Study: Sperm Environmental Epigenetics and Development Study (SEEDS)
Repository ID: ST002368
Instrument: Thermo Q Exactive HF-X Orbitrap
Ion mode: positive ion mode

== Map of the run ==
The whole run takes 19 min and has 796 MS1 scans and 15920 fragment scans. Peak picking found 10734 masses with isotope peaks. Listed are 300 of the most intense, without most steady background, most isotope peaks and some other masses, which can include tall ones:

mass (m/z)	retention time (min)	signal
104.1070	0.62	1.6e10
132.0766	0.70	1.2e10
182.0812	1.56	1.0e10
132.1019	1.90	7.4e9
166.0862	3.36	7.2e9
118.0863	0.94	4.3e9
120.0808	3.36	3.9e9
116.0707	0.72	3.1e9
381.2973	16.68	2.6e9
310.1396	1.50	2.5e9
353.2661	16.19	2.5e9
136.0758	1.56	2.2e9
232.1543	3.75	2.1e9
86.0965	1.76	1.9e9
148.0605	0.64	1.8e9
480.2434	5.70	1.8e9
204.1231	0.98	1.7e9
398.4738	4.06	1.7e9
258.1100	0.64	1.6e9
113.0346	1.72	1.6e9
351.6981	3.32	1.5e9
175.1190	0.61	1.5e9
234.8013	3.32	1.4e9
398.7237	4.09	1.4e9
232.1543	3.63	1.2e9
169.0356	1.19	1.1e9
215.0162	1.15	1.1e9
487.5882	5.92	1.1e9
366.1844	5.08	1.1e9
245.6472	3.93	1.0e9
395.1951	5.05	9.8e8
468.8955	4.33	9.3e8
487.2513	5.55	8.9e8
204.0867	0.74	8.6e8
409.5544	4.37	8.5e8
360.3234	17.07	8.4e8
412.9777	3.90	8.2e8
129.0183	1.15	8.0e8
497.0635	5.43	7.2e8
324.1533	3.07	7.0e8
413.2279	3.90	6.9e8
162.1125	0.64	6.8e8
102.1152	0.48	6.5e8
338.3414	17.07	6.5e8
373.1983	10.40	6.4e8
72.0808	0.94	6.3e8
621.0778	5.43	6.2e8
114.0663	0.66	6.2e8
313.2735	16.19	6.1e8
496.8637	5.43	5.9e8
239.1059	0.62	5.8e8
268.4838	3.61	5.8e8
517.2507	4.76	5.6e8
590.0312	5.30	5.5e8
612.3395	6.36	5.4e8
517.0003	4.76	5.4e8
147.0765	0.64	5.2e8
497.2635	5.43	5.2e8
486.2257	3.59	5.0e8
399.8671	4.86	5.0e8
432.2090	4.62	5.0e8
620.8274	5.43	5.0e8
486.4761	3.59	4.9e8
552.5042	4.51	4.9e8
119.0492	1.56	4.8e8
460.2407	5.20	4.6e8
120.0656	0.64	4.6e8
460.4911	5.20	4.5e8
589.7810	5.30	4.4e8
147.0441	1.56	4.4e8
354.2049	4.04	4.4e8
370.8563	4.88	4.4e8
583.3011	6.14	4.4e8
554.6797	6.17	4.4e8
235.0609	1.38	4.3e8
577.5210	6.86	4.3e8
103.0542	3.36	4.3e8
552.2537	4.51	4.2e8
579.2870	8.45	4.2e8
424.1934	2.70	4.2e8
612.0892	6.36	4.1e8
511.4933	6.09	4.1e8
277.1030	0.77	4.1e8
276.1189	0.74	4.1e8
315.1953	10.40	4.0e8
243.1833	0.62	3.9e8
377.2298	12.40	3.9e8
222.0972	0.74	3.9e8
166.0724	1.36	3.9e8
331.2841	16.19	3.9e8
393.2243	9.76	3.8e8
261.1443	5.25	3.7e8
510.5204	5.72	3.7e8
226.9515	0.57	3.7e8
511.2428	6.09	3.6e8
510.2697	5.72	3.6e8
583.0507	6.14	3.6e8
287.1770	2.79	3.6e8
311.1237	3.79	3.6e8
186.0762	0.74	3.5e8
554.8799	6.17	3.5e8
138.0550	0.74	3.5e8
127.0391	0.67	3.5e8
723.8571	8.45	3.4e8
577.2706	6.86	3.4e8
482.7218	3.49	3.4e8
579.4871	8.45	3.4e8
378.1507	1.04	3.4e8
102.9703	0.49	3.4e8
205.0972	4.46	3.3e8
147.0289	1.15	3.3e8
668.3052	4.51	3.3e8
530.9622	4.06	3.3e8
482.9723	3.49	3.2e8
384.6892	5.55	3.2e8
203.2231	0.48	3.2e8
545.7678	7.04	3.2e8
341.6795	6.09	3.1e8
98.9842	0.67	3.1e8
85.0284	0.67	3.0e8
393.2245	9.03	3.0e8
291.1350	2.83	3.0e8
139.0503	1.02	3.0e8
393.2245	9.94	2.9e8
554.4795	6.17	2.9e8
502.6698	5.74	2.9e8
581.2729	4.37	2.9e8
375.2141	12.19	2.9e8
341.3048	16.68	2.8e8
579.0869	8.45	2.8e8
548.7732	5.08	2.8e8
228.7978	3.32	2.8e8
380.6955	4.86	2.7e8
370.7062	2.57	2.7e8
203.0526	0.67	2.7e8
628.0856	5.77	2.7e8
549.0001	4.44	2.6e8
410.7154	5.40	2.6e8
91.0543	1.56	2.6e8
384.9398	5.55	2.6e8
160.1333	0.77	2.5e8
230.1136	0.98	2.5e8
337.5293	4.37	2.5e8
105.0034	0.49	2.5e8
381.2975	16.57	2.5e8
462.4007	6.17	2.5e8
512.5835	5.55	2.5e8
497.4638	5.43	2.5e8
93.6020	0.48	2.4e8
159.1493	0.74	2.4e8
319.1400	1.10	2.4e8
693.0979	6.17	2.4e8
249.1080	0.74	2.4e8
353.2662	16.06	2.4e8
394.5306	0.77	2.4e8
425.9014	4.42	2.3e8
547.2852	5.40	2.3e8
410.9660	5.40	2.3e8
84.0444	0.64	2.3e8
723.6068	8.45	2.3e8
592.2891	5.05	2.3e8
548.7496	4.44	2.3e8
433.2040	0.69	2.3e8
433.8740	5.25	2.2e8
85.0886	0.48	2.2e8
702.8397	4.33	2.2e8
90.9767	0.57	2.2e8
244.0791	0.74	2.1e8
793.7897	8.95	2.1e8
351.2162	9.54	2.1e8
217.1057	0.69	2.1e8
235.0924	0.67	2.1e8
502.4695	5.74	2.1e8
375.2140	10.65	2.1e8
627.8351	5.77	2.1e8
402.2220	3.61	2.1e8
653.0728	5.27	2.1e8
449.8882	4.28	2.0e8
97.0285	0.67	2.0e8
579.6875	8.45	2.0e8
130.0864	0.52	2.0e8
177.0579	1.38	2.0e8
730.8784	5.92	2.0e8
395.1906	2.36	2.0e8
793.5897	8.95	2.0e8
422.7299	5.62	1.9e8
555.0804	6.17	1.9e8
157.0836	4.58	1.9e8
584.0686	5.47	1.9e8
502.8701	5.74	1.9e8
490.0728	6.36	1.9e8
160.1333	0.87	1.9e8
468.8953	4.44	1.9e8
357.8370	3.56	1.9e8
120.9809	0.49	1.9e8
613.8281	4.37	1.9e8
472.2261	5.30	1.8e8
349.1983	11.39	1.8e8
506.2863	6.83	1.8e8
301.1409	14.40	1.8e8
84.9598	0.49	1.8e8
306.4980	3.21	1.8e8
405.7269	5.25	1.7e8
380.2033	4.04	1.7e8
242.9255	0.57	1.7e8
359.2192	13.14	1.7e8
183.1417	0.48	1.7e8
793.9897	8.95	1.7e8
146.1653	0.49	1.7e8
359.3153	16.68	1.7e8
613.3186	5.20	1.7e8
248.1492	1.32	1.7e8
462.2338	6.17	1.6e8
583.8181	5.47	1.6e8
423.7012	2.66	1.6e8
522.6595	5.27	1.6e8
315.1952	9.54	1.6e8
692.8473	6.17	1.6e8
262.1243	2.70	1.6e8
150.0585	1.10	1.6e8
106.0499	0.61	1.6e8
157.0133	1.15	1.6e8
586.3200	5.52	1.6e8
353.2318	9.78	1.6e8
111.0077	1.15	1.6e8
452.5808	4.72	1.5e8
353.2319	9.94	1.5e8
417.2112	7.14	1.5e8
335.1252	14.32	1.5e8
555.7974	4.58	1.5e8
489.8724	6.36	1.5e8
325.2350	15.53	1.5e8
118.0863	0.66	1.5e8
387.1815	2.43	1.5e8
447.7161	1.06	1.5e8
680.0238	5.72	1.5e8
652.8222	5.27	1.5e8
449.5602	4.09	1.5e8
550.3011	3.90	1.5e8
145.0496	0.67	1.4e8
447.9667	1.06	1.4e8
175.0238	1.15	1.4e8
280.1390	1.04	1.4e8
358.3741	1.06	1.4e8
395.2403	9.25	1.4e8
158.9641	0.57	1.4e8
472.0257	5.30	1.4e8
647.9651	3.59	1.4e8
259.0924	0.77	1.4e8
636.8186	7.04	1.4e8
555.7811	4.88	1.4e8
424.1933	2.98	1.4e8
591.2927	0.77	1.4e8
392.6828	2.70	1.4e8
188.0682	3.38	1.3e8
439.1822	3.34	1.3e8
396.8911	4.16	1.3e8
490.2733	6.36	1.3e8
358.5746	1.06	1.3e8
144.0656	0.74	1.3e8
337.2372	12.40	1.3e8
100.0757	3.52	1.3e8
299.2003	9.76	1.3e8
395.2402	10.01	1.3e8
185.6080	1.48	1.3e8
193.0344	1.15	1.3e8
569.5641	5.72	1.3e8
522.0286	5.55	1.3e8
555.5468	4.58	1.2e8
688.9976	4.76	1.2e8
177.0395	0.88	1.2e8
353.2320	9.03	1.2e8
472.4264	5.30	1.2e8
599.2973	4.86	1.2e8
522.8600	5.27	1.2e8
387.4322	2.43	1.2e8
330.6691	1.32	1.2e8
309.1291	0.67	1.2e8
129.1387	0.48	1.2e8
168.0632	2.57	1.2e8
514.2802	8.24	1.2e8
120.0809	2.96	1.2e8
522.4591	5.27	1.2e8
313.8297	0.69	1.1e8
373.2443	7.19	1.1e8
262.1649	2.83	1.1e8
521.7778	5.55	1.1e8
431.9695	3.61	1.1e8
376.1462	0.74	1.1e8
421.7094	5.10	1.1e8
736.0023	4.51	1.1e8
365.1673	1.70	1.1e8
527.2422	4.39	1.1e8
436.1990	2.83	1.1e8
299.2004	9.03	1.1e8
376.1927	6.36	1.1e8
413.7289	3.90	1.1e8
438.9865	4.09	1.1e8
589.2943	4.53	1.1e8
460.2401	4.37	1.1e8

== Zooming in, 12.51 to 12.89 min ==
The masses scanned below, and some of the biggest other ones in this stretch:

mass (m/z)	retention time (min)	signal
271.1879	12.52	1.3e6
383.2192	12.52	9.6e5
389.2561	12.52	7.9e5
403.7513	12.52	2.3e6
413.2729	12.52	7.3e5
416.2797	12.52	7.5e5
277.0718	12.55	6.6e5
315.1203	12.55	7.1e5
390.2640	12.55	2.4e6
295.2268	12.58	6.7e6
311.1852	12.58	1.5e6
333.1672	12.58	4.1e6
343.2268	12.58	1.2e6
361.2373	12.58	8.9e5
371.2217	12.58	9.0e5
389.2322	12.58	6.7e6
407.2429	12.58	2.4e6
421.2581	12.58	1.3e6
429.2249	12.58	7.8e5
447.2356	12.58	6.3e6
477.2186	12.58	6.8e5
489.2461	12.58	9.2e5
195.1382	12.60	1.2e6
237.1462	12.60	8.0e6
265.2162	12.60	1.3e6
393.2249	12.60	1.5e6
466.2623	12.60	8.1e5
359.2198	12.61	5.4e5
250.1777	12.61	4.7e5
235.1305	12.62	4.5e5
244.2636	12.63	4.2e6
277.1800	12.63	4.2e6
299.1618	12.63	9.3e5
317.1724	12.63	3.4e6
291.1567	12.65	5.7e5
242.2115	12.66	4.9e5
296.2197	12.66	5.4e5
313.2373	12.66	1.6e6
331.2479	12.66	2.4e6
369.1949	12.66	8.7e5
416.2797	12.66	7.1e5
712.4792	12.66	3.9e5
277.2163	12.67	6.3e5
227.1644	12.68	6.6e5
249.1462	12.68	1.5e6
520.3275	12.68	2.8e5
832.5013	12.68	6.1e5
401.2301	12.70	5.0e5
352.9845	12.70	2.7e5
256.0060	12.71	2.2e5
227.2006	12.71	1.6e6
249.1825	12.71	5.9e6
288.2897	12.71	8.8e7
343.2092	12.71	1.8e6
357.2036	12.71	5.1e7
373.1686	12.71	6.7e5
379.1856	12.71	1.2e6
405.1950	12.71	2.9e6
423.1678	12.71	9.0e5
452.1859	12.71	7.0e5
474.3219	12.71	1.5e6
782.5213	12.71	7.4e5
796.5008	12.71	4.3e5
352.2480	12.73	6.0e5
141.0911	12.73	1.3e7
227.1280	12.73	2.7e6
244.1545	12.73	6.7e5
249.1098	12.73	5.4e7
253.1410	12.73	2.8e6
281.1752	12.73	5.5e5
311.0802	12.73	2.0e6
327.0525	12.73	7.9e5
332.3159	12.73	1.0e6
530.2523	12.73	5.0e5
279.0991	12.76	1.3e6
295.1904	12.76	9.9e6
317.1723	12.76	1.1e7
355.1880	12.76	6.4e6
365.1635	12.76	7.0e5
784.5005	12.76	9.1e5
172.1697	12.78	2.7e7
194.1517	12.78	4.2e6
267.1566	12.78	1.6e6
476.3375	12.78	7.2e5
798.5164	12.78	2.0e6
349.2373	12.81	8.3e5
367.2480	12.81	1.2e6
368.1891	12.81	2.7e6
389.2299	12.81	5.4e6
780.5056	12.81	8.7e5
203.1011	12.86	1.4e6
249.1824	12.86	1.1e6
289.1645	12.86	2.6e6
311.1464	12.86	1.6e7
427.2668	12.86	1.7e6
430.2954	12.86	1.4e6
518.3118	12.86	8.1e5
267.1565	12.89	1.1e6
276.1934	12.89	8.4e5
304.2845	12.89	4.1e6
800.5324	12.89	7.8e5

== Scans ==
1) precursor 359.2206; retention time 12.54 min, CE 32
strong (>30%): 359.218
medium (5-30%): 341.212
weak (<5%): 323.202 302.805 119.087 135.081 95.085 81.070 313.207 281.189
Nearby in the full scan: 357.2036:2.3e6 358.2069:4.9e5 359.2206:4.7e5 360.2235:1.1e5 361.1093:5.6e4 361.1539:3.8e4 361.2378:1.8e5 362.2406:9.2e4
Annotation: By mass alone: 135.081 C9H11O+, 95.085 C7H11+, 81.070 C6H9+. Formula: undetermined. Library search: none.

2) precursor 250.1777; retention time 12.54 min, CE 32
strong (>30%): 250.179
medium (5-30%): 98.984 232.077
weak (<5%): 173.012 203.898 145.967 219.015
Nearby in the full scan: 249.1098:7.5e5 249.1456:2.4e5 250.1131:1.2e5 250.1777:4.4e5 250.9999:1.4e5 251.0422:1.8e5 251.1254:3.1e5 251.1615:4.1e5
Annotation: Ion formula C13H25NNaO2+; adduct and structure open. Another ion of the same compound would help confirm this.

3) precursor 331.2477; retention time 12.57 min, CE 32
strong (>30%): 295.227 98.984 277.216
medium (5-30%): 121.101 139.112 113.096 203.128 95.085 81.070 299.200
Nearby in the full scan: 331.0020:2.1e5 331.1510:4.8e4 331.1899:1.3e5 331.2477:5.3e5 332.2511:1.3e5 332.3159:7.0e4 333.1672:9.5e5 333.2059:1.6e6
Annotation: Likely formula C18H34O5 ([M+H]+, ion C18H35O5+). Estimated probability 0.94.
Assigned peaks:
- 295.227 C18H31O3+ loss of 2 H2O
- 277.216 C18H29O2+ loss of 3 H2O
- 203.128 C10H19O4+
- 139.112 C9H15O+
- 121.101 C9H13+
- 113.096 C7H13O+
- 95.085 C7H11+
- 81.070 C6H9+

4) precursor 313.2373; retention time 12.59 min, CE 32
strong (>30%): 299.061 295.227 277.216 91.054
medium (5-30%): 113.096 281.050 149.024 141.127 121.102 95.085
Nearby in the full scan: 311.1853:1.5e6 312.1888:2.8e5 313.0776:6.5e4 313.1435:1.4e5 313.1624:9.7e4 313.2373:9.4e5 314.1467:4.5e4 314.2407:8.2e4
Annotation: Appears at about the same time as scan 3, and together they fit one molecule, C18H34O5, as [M+H]+ there and [M+H-H2O]+ here. Going by this scan only: Losses from the precursor: H2O to 295.227, 2 H2O to 277.216. By mass alone: 113.096 C7H13O+, 95.085 C7H11+, 91.054 C7H7+. Often a marker: 91.054 (benzyl or tropylium); isomers are possible. Formula: undetermined. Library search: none.

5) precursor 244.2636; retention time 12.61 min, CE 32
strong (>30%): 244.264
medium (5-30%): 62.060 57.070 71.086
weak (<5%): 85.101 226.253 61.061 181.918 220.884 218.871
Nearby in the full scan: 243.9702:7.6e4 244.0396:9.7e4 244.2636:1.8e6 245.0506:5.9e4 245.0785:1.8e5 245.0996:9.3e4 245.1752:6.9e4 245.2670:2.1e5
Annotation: Likely formula C15H33NO ([M+H]+, ion C15H34NO+). Estimated probability 0.98.
Assigned peaks:
- 244.264 precursor
- 226.253 C15H32N+ loss of H2O
- 85.101 C6H13+
- 71.086 C5H11+
- 62.060 C2H8NO+
- 57.070 C4H9+
Chance of each structure for C15H33NO [M+H]+:
- 2-(tridecan-2-ylamino)ethanol, CCCCCCCCCCCC(C)NCCO, p=16%
- something else, p=84%

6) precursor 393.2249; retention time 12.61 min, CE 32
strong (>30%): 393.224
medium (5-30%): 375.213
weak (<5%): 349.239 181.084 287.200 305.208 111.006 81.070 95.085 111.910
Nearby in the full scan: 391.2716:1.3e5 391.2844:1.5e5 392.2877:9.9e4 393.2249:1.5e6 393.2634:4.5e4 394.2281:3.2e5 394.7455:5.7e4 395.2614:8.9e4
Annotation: Likely formula C20H34O6 ([M+Na]+, ion C20H34NaO6+). Estimated probability 0.98.
Assigned peaks:
- 393.224 precursor
- 375.213 C20H32NaO5+ loss of H2O
- 305.208 C17H30NaO3+ loss of C3H4O3
- 287.200 C19H27O2+
- 181.084 C8H14NaO3+
- 111.006 C3H4NaO3+
- 95.085 C7H11+
- 81.070 C6H9+
Chance of each structure for C20H34O6 [M+Na]+:
- CC1CCCC2(C)OC2CCOC(=O)CC(O)C(C)(C)C(=O)C(C)C1O, p=19%
- Platenolide II, CCC1CC(C)C(O)C=CC=CCC(C)OC(=O)CC(O)C(OC)C1O, p=15%
- CC1CC2OC2(C)CCCC(C)C(O)CC(=O)C(C)(C)C(O)CC(=O)O1, p=9%
- something else, p=57%

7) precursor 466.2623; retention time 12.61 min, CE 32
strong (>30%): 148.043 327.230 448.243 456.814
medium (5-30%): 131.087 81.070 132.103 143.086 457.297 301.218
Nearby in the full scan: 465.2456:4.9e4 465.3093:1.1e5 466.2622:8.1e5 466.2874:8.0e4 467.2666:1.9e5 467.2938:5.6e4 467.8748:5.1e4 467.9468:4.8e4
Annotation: Ion formula C25H40NO5S+; adduct and structure open. Estimated probability 0.96.
Assigned peaks:
- 301.218 C20H29O2+
- 148.043 C5H10NO2S+
- 143.086 C11H11+
- 132.103 C6H14NO2+
- 131.087 C10H11+
- 81.070 C6H9+

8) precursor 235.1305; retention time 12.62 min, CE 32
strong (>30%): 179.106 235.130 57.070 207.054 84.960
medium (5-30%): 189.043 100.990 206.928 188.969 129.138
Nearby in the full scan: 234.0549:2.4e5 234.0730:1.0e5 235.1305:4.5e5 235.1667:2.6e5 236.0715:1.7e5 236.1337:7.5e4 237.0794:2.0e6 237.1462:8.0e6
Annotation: By mass alone: 129.138 C7H17N2+, 57.070 C4H9+. Formula: undetermined. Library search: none. The spectrum may be mixed.

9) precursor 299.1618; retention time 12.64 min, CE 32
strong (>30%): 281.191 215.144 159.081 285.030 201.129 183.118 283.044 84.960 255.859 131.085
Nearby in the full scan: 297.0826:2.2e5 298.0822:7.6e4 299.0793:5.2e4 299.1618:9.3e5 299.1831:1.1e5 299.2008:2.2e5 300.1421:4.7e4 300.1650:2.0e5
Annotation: Best ion formula, uncertain: C17H24NaO3+. Another ion of the same compound would help confirm this. Estimated probability 0.78.
Assigned peaks:
- 215.144 C15H19O+ loss of C2H5NaO2
- 183.118 C14H15+
- 159.081 C11H11O+
- 131.085 C10H11+

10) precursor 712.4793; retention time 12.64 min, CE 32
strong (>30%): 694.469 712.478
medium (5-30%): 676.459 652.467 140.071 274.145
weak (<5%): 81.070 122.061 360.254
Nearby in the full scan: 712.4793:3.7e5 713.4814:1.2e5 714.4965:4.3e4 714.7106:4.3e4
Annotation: Losses from the precursor: H2O to 694.469, 2 H2O to 676.459. By mass alone: 140.071 C7H10NO2+. Formula: undetermined. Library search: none.

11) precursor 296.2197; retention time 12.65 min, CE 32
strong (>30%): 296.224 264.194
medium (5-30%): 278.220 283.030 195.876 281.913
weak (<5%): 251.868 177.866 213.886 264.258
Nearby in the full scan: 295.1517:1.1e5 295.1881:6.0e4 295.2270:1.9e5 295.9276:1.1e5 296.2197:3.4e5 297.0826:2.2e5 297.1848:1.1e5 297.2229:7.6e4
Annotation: Likely inorganic or metal-containing ion. This scan alone may not settle the call. Estimated probability 0.78.

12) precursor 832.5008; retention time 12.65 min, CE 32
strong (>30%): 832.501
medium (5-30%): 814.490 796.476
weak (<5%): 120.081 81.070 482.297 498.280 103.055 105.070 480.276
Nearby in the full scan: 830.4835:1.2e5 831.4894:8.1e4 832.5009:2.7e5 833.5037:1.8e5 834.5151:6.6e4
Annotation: Losses from the precursor: H2O to 814.490. By mass alone: 120.081 C8H10N+, 105.070 C8H9+, 103.055 C8H7+, 81.070 C6H9+. Often a marker: 120.081 (phenylalanine immonium); isomers are possible. Formula: undetermined. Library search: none.

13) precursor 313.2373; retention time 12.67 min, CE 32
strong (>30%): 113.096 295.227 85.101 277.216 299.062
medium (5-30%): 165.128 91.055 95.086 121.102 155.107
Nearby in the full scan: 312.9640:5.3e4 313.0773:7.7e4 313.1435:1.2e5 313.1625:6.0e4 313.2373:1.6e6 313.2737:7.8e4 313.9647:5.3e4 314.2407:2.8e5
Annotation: Appears at about the same time as scan 3, and together they fit one molecule, C18H34O5, as [M+H]+ there and [M+H-H2O]+ here. That would make the ion C18H33O4+.
Assigned peaks:
- 295.227 C18H31O3+ loss of H2O
- 277.216 C18H29O2+ loss of 2 H2O
- 165.128 C11H17O+
- 155.107 C9H15O2+
- 121.102 C9H13+
- 113.096 C7H13O+
- 95.086 C7H11+
- 91.055 C7H7+
- 85.101 C6H13+

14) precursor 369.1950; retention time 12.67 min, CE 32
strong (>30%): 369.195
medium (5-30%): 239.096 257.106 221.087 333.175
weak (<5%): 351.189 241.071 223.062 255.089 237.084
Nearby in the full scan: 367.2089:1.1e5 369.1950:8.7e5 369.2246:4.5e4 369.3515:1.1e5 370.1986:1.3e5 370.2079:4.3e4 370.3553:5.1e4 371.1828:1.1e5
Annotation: Losses from the precursor: 2 H2O to 333.175. Formula: undetermined. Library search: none.

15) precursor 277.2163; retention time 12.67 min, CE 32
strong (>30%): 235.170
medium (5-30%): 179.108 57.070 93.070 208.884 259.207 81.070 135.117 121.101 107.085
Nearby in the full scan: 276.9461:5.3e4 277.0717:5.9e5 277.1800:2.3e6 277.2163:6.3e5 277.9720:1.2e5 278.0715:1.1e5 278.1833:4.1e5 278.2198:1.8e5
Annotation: Ion formula C18H29O2+; adduct and structure open. Estimated probability 1.00.
Assigned peaks:
- 235.170 C15H23O2+ loss of C3H6
- 135.117 C10H15+
- 121.101 C9H13+
- 107.085 C8H11+
- 93.070 C7H9+
- 81.070 C6H9+
- 57.070 C4H9+

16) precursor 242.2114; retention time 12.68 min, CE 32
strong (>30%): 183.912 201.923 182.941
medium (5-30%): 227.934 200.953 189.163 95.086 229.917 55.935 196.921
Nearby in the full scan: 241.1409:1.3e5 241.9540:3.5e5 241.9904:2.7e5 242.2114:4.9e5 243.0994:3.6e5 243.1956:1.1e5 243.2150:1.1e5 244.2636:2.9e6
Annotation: Ion formula C14H28NO2+; adduct and structure open. Another ion of the same compound would help confirm this. Some main peaks are unassigned, so the spectrum may be mixed. The spectrum may be mixed.

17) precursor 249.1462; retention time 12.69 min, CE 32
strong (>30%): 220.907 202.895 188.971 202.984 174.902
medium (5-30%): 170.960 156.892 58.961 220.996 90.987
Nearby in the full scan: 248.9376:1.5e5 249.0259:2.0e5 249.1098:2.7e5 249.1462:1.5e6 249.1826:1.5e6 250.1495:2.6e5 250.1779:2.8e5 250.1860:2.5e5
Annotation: Ion formula C13H22NaO3+; adduct and structure open. Another ion of the same compound would help confirm this. The spectrum may be mixed.

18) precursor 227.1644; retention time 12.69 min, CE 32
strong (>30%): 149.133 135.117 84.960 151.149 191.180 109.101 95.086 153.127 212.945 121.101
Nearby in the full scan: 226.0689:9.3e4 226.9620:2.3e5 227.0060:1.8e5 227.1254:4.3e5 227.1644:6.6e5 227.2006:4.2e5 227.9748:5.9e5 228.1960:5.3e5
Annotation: Likely formula C13H22O3 ([M+H]+, ion C13H23O3+). Estimated probability 0.90.
Assigned peaks:
- 153.127 C10H17O+ loss of C3H6O2
- 151.149 C11H19+ loss of C2H4O3
- 149.133 C11H17+ loss of C2H6O3
- 135.117 C10H15+ loss of C3H8O3
- 121.101 C9H13+
- 109.101 C8H13+
- 95.086 C7H11+

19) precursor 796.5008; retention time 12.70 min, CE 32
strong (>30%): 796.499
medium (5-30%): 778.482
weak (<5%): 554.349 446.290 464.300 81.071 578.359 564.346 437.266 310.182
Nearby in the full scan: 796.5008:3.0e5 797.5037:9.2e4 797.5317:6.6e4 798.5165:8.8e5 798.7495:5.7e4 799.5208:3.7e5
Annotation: Formula: undetermined. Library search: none.

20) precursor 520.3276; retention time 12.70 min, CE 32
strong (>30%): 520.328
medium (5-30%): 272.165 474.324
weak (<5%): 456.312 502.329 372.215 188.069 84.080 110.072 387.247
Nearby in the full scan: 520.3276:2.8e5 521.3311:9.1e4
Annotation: Losses from the precursor: CH2O2 + H2O to 456.312. By mass alone: 84.080 C5H10N+. Often a marker: 84.080 (lysine or pipecolate immonium); isomers are possible. Formula: undetermined. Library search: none.

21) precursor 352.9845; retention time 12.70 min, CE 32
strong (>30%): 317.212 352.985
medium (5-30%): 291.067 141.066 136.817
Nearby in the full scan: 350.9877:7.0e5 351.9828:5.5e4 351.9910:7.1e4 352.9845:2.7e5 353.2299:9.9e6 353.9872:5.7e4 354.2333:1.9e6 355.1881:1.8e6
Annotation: Likely inorganic or metal-containing ion. This scan alone may not settle the call. Estimated probability 0.78. The spectrum may be mixed.

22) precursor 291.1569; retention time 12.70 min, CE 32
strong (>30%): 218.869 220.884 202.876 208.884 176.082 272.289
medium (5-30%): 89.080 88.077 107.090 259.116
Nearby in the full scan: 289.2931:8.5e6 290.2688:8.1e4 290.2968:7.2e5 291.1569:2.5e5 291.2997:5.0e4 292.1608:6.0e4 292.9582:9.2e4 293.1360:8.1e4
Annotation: Likely inorganic or metal-containing ion. This scan alone may not settle the call. Estimated probability 0.78.

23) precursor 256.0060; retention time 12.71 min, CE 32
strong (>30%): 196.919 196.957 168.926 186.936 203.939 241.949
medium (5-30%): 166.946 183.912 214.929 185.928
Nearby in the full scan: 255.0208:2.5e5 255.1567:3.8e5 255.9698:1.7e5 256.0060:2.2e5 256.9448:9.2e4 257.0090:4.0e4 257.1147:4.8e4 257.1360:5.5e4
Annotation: Likely inorganic or metal-containing ion. Estimated probability 0.80.

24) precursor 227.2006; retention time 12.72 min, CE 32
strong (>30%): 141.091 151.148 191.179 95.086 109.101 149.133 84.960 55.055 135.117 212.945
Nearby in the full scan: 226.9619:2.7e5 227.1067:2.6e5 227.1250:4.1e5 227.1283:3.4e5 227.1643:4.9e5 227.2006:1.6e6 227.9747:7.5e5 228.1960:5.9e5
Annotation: Likely formula C14H26O2 ([M+H]+, ion C14H27O2+). Estimated probability 0.95.
Assigned peaks:
- 191.179 C14H23+ loss of 2 H2O
- 151.148 C11H19+ loss of C3H8O2
- 149.133 C11H17+
- 141.091 C8H13O2+ loss of C6H14
- 109.101 C8H13+
- 95.086 C7H11+
- 55.055 C4H7+

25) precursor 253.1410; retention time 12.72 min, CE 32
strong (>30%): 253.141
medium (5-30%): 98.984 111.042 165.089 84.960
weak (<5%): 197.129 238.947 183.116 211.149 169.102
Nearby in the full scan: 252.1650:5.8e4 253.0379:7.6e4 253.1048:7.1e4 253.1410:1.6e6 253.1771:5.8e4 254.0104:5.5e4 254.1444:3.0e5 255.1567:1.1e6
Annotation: Formula: undetermined. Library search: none.

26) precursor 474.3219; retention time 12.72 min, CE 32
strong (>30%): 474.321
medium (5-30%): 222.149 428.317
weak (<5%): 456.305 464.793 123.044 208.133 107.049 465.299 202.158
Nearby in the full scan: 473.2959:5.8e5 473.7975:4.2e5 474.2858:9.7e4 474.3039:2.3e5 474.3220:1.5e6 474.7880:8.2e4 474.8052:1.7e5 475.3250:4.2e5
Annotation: Best ion formula, uncertain: C28H44NO5+. Estimated probability 0.81.
Assigned peaks:
- 474.321 precursor
- 428.317 C27H42NO3+ loss of CH2O2
- 222.149 C13H20NO2+
- 208.133 C12H18NO2+
- 123.044 C7H7O2+
- 107.049 C7H7O+

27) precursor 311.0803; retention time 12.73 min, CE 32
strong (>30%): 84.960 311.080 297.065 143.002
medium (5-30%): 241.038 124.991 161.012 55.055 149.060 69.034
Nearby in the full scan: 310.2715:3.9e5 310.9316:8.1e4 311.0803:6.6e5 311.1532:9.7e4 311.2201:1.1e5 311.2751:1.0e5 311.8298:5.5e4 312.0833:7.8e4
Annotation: By mass alone: 69.034 C4H5O+, 55.055 C4H7+. Formula: undetermined. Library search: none.

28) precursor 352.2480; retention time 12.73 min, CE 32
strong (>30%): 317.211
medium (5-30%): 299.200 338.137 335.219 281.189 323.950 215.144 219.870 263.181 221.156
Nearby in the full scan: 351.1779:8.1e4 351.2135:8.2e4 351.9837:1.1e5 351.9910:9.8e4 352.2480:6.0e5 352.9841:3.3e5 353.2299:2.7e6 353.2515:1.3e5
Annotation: Ion formula C20H34NO4+; adduct and structure open. Estimated probability 0.99.
Assigned peaks:
- 317.211 C20H29O3+ loss of H2O + NH3
- 299.200 C20H27O2+ loss of 2 H2O + NH3

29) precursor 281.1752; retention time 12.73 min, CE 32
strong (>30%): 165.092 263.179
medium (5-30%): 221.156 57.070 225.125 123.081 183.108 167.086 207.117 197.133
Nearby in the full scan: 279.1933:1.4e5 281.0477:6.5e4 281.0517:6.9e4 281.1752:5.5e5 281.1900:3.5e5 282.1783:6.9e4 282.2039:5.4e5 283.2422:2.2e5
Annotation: Best ion formula, uncertain: C16H25O4+. Estimated probability 0.59.
Assigned peaks:
- 197.133 C15H17+
- 167.086 C13H11+
- 165.092 C10H13O2+
- 123.081 C8H11O+
- 57.070 C4H9+

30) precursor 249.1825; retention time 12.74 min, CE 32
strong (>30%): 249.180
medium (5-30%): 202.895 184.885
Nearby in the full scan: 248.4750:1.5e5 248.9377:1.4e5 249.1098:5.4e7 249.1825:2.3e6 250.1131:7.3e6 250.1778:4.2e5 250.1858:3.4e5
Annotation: Elutes with scan 24, and the two masses fit one molecule, C14H26O2, as [M+H]+ there and [M+Na]+ here. Going by this scan only: Likely inorganic or metal-containing ion. This scan alone may not settle the call. Estimated probability 0.78. The spectrum may be mixed.

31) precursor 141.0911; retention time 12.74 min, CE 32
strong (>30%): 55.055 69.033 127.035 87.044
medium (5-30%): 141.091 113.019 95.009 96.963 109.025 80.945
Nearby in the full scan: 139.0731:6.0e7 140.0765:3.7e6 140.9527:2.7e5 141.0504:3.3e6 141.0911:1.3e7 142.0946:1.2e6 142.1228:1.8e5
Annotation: Ion formula C8H13O2+; adduct and structure open. Estimated probability 1.00.
Assigned peaks:
- 141.091 precursor
- 87.044 C4H7O2+ loss of C4H6
- 69.033 C4H5O+ loss of C4H8O
- 55.055 C4H7+ loss of C4H6O2

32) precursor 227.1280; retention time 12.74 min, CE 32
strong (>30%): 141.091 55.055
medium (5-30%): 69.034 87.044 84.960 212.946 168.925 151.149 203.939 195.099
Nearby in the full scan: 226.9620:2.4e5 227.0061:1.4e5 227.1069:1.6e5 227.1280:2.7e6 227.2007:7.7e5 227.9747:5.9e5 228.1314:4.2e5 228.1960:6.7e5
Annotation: Likely formula C12H18O4 ([M+H]+, ion C12H19O4+). Estimated probability 0.92.
Assigned peaks:
- 141.091 C8H13O2+ loss of C4H6O2
- 87.044 C4H7O2+
- 69.034 C4H5O+
- 55.055 C4H7+
Chance of each structure for C12H18O4 [M+H]+:
- 1,3-Butyleneglycol dimethacrylate, C=C(C)C(=O)OCCC(C)OC(=O)C(=C)C, p=34%
- Butane-1,4-diyl bis(2-methylprop-2-enoate), C=C(C)C(=O)OCCCCOC(=O)C(=C)C, p=27%
- 4-but-3-enoyloxybutyl but-3-enoate, C=CCC(=O)OCCCCOC(=O)CC=C, p=6%
- [3-[(E)-but-2-enoyl]oxy-2-methylpropyl] (E)-but-2-enoate, CC=CC(=O)OCC(C)COC(=O)C=CC, p=5%
- something else, p=28%

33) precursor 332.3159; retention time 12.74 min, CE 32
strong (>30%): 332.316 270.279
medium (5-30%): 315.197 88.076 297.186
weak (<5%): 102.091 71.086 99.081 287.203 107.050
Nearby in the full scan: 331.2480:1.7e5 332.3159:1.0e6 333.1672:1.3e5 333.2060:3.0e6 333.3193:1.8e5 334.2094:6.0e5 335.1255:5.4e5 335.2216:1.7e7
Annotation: Ion formula C19H42NO3+; adduct and structure open. Estimated probability 0.97.
Assigned peaks:
- 332.316 precursor
- 270.279 C17H36NO+ loss of C2H6O2
- 99.081 C6H11O+
- 71.086 C5H11+

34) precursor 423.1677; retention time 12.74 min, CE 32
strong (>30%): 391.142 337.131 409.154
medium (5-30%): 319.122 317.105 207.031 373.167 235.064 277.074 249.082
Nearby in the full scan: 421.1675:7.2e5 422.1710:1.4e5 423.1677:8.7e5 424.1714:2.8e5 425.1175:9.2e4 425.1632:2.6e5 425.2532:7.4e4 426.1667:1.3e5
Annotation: Losses from the precursor: CH4O to 391.142. Formula candidates: C21H28ClN2O5+, score 0.29. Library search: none.

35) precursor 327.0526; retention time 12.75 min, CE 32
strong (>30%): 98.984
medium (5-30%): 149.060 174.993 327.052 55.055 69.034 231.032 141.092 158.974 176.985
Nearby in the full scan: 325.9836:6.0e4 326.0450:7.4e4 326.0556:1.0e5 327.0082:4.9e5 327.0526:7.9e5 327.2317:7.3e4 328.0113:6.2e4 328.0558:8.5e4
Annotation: By mass alone: 141.092 C8H13O2+, 69.034 C4H5O+, 55.055 C4H7+. Formula: undetermined. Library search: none.

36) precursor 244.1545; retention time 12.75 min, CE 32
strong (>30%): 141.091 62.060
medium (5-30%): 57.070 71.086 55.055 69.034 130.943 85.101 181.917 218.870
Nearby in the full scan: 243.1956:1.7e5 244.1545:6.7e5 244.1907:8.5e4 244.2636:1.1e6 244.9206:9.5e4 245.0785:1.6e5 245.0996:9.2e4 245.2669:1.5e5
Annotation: Comes out with scan 32, and together they fit one molecule, C12H18O4, as [M+H]+ there and [M+NH4]+ here. That would make the ion C12H22NO4+.
Assigned peaks:
- 141.091 C8H13O2+
- 85.101 C6H13+
- 71.086 C5H11+
- 69.034 C4H5O+
- 57.070 C4H9+
- 55.055 C4H7+

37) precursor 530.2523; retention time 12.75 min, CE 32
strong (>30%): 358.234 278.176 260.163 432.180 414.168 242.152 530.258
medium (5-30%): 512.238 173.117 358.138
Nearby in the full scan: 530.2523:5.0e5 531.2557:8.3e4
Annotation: Formula candidates: C25H41NO9P+, score 0.78. If right, neutral C25H40NO9P, [M+H]+. Under C25H41NO9P+: fragment formulas: 432.180 C19H31NO8P+, 414.168 C19H29NO7P+, 278.176 C16H24NO3+, 242.152 C9H25NO4P+, 173.117 C9H17O3+. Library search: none.

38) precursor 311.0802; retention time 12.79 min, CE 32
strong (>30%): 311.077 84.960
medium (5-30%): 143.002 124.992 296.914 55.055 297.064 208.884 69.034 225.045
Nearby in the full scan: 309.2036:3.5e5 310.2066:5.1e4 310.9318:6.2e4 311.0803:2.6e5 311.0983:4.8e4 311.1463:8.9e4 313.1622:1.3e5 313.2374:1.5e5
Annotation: By mass alone: 69.034 C4H5O+, 55.055 C4H7+. Formula: undetermined. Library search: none.

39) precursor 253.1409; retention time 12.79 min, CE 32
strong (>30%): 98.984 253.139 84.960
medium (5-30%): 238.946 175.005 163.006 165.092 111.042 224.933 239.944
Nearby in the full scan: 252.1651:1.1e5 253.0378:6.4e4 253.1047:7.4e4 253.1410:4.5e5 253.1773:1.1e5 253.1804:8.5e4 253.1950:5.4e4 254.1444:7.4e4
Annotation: Formula: undetermined. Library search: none.

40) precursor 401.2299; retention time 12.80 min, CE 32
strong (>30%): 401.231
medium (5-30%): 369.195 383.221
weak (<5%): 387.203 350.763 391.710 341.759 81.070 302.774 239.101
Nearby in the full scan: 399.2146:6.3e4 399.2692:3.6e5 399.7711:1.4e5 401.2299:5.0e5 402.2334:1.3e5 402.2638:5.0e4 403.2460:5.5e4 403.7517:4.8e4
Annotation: Best ion formula, uncertain: C22H34NaO5+. This scan alone may not settle the call.

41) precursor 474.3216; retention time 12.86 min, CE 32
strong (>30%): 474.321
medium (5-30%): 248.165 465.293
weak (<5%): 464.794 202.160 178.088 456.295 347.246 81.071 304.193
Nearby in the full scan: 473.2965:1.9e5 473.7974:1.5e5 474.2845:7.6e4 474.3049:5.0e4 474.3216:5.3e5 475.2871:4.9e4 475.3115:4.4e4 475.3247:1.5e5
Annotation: Best ion formula, uncertain: C28H44NO5+. This scan alone may not settle the call. Estimated probability 0.79.
Assigned peaks:
- 474.321 precursor
- 347.246 C21H33NO3+•
- 248.165 C15H22NO2+
- 81.071 C6H9+

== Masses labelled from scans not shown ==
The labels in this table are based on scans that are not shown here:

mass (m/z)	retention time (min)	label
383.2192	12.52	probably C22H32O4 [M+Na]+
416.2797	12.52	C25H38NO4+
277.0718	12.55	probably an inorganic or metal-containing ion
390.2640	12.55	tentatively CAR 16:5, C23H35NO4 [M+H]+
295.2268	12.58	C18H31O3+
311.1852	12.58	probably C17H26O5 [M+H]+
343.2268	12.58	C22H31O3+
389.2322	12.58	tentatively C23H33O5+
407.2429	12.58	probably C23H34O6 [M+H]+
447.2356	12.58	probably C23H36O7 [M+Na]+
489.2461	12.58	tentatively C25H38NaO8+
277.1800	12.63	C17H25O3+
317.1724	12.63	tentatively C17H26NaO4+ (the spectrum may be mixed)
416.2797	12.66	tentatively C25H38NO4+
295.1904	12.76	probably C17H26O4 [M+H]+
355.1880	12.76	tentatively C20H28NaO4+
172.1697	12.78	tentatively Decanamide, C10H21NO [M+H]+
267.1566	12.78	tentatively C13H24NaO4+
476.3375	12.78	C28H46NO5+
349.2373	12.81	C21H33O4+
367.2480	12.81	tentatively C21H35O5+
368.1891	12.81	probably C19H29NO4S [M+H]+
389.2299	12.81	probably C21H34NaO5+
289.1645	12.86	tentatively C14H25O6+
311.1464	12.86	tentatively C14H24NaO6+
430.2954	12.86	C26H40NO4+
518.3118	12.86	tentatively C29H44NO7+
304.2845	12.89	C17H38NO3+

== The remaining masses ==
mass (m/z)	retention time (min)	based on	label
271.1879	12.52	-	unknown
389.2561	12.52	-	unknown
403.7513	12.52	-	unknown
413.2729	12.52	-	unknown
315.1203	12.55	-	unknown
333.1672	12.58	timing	probably [M+Na]+ of the molecule that gives 311.1852 (C17H26O5)
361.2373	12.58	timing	probably [M+H]+ of the molecule that gives 383.2192 (C22H32O4)
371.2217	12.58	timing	probably [M+H-2H2O]+ of the molecule that gives 407.2429 (C23H34O6)
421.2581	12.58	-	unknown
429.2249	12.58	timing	probably [M+Na]+ of the molecule that gives 407.2429 (C23H34O6)
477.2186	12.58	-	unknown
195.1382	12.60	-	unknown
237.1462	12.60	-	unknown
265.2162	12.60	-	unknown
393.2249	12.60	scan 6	probably C20H34O6 [M+Na]+
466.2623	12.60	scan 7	C25H40NO5S+
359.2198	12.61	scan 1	unknown
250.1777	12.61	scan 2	probably C13H25NNaO2+
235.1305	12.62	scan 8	unknown
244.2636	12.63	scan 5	probably C15H33NO [M+H]+
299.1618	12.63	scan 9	tentatively C17H24NaO3+
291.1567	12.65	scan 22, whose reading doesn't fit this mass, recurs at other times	unknown (perhaps background, or a peak's tail)
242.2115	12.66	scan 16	probably C14H28NO2+ (the spectrum may be mixed)
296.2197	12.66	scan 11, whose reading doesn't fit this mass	unknown
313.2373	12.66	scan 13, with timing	probably [M+H-H2O]+ of the molecule that gives 331.2479 (C18H34O5)
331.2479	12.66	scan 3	probably C18H34O5 [M+H]+
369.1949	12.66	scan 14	unknown
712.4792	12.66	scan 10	unknown
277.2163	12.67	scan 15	C18H29O2+
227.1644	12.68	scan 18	probably C13H22O3 [M+H]+
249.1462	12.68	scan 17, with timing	probably [M+Na]+ of the molecule that gives 227.1644 (C13H22O3)
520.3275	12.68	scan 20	unknown
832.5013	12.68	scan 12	unknown
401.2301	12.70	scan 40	tentatively C22H34NaO5+
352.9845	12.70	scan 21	probably an inorganic or metal-containing ion
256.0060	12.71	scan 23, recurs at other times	probably an inorganic or metal-containing ion (perhaps background, or a peak's tail)
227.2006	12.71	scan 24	probably C14H26O2 [M+H]+
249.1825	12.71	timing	probably [M+Na]+ of the molecule that gives 227.2006 (C14H26O2)
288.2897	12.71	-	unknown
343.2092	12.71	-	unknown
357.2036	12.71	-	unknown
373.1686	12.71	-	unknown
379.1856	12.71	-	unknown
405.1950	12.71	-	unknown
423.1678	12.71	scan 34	unknown
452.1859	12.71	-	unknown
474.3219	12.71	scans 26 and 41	tentatively C28H44NO5+
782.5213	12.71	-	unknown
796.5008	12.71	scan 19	unknown
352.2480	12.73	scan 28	C20H34NO4+
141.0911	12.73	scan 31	C8H13O2+
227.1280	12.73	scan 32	probably C12H18O4 [M+H]+
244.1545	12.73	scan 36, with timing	probably [M+NH4]+ of the molecule that gives 227.1280 (C12H18O4)
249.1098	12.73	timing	probably [M+Na]+ of the molecule that gives 227.1280 (C12H18O4)
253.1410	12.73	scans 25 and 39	unknown
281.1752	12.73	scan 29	tentatively C16H25O4+
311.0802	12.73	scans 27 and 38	unknown
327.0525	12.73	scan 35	unknown
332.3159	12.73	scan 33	C19H42NO3+
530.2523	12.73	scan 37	unknown
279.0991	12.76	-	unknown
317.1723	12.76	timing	probably [M+Na]+ of the molecule that gives 295.1904 (C17H26O4)
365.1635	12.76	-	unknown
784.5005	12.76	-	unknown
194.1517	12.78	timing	probably [M+Na]+ of the molecule that gives 172.1697 (tentatively Decanamide)
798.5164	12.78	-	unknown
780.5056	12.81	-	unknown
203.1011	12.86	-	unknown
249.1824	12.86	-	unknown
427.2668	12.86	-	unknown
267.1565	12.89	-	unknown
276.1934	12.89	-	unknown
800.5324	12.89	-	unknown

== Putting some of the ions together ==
- At 12.52 min, 2 masses probably come from one molecule, C22H32O4: 383.2192 [M+Na]+ and 361.2373 [M+H]+.
- At 12.58 min, 3 masses probably come from one molecule, C23H34O6: 407.2429 [M+H]+, 429.2249 [M+Na]+ and 371.2217 [M+H-2H2O]+.
- At 12.58 min, 2 masses probably come from one molecule, C17H26O5: 311.1852 [M+H]+ and 333.1672 [M+Na]+.
- At 12.66 min, 2 masses probably come from one molecule, C18H34O5: 331.2479 [M+H]+ and 313.2373 [M+H-H2O]+.
- At 12.68 min, 2 masses probably come from one molecule, C13H22O3: 227.1644 [M+H]+ and 249.1462 [M+Na]+.
- At 12.71 min, 2 masses probably come from one molecule, C14H26O2: 227.2006 [M+H]+ and 249.1825 [M+Na]+.
- At 12.73 min, 3 masses probably come from one molecule, C12H18O4: 227.1280 [M+H]+, 249.1098 [M+Na]+ and 244.1545 [M+NH4]+.
- At 12.76 min, 2 masses probably come from one molecule, C17H26O4: 295.1904 [M+H]+ and 317.1723 [M+Na]+.
- At 12.78 min, 2 masses probably come from one molecule, tentatively Decanamide (C10H21NO): 172.1697 [M+H]+ and 194.1517 [M+Na]+.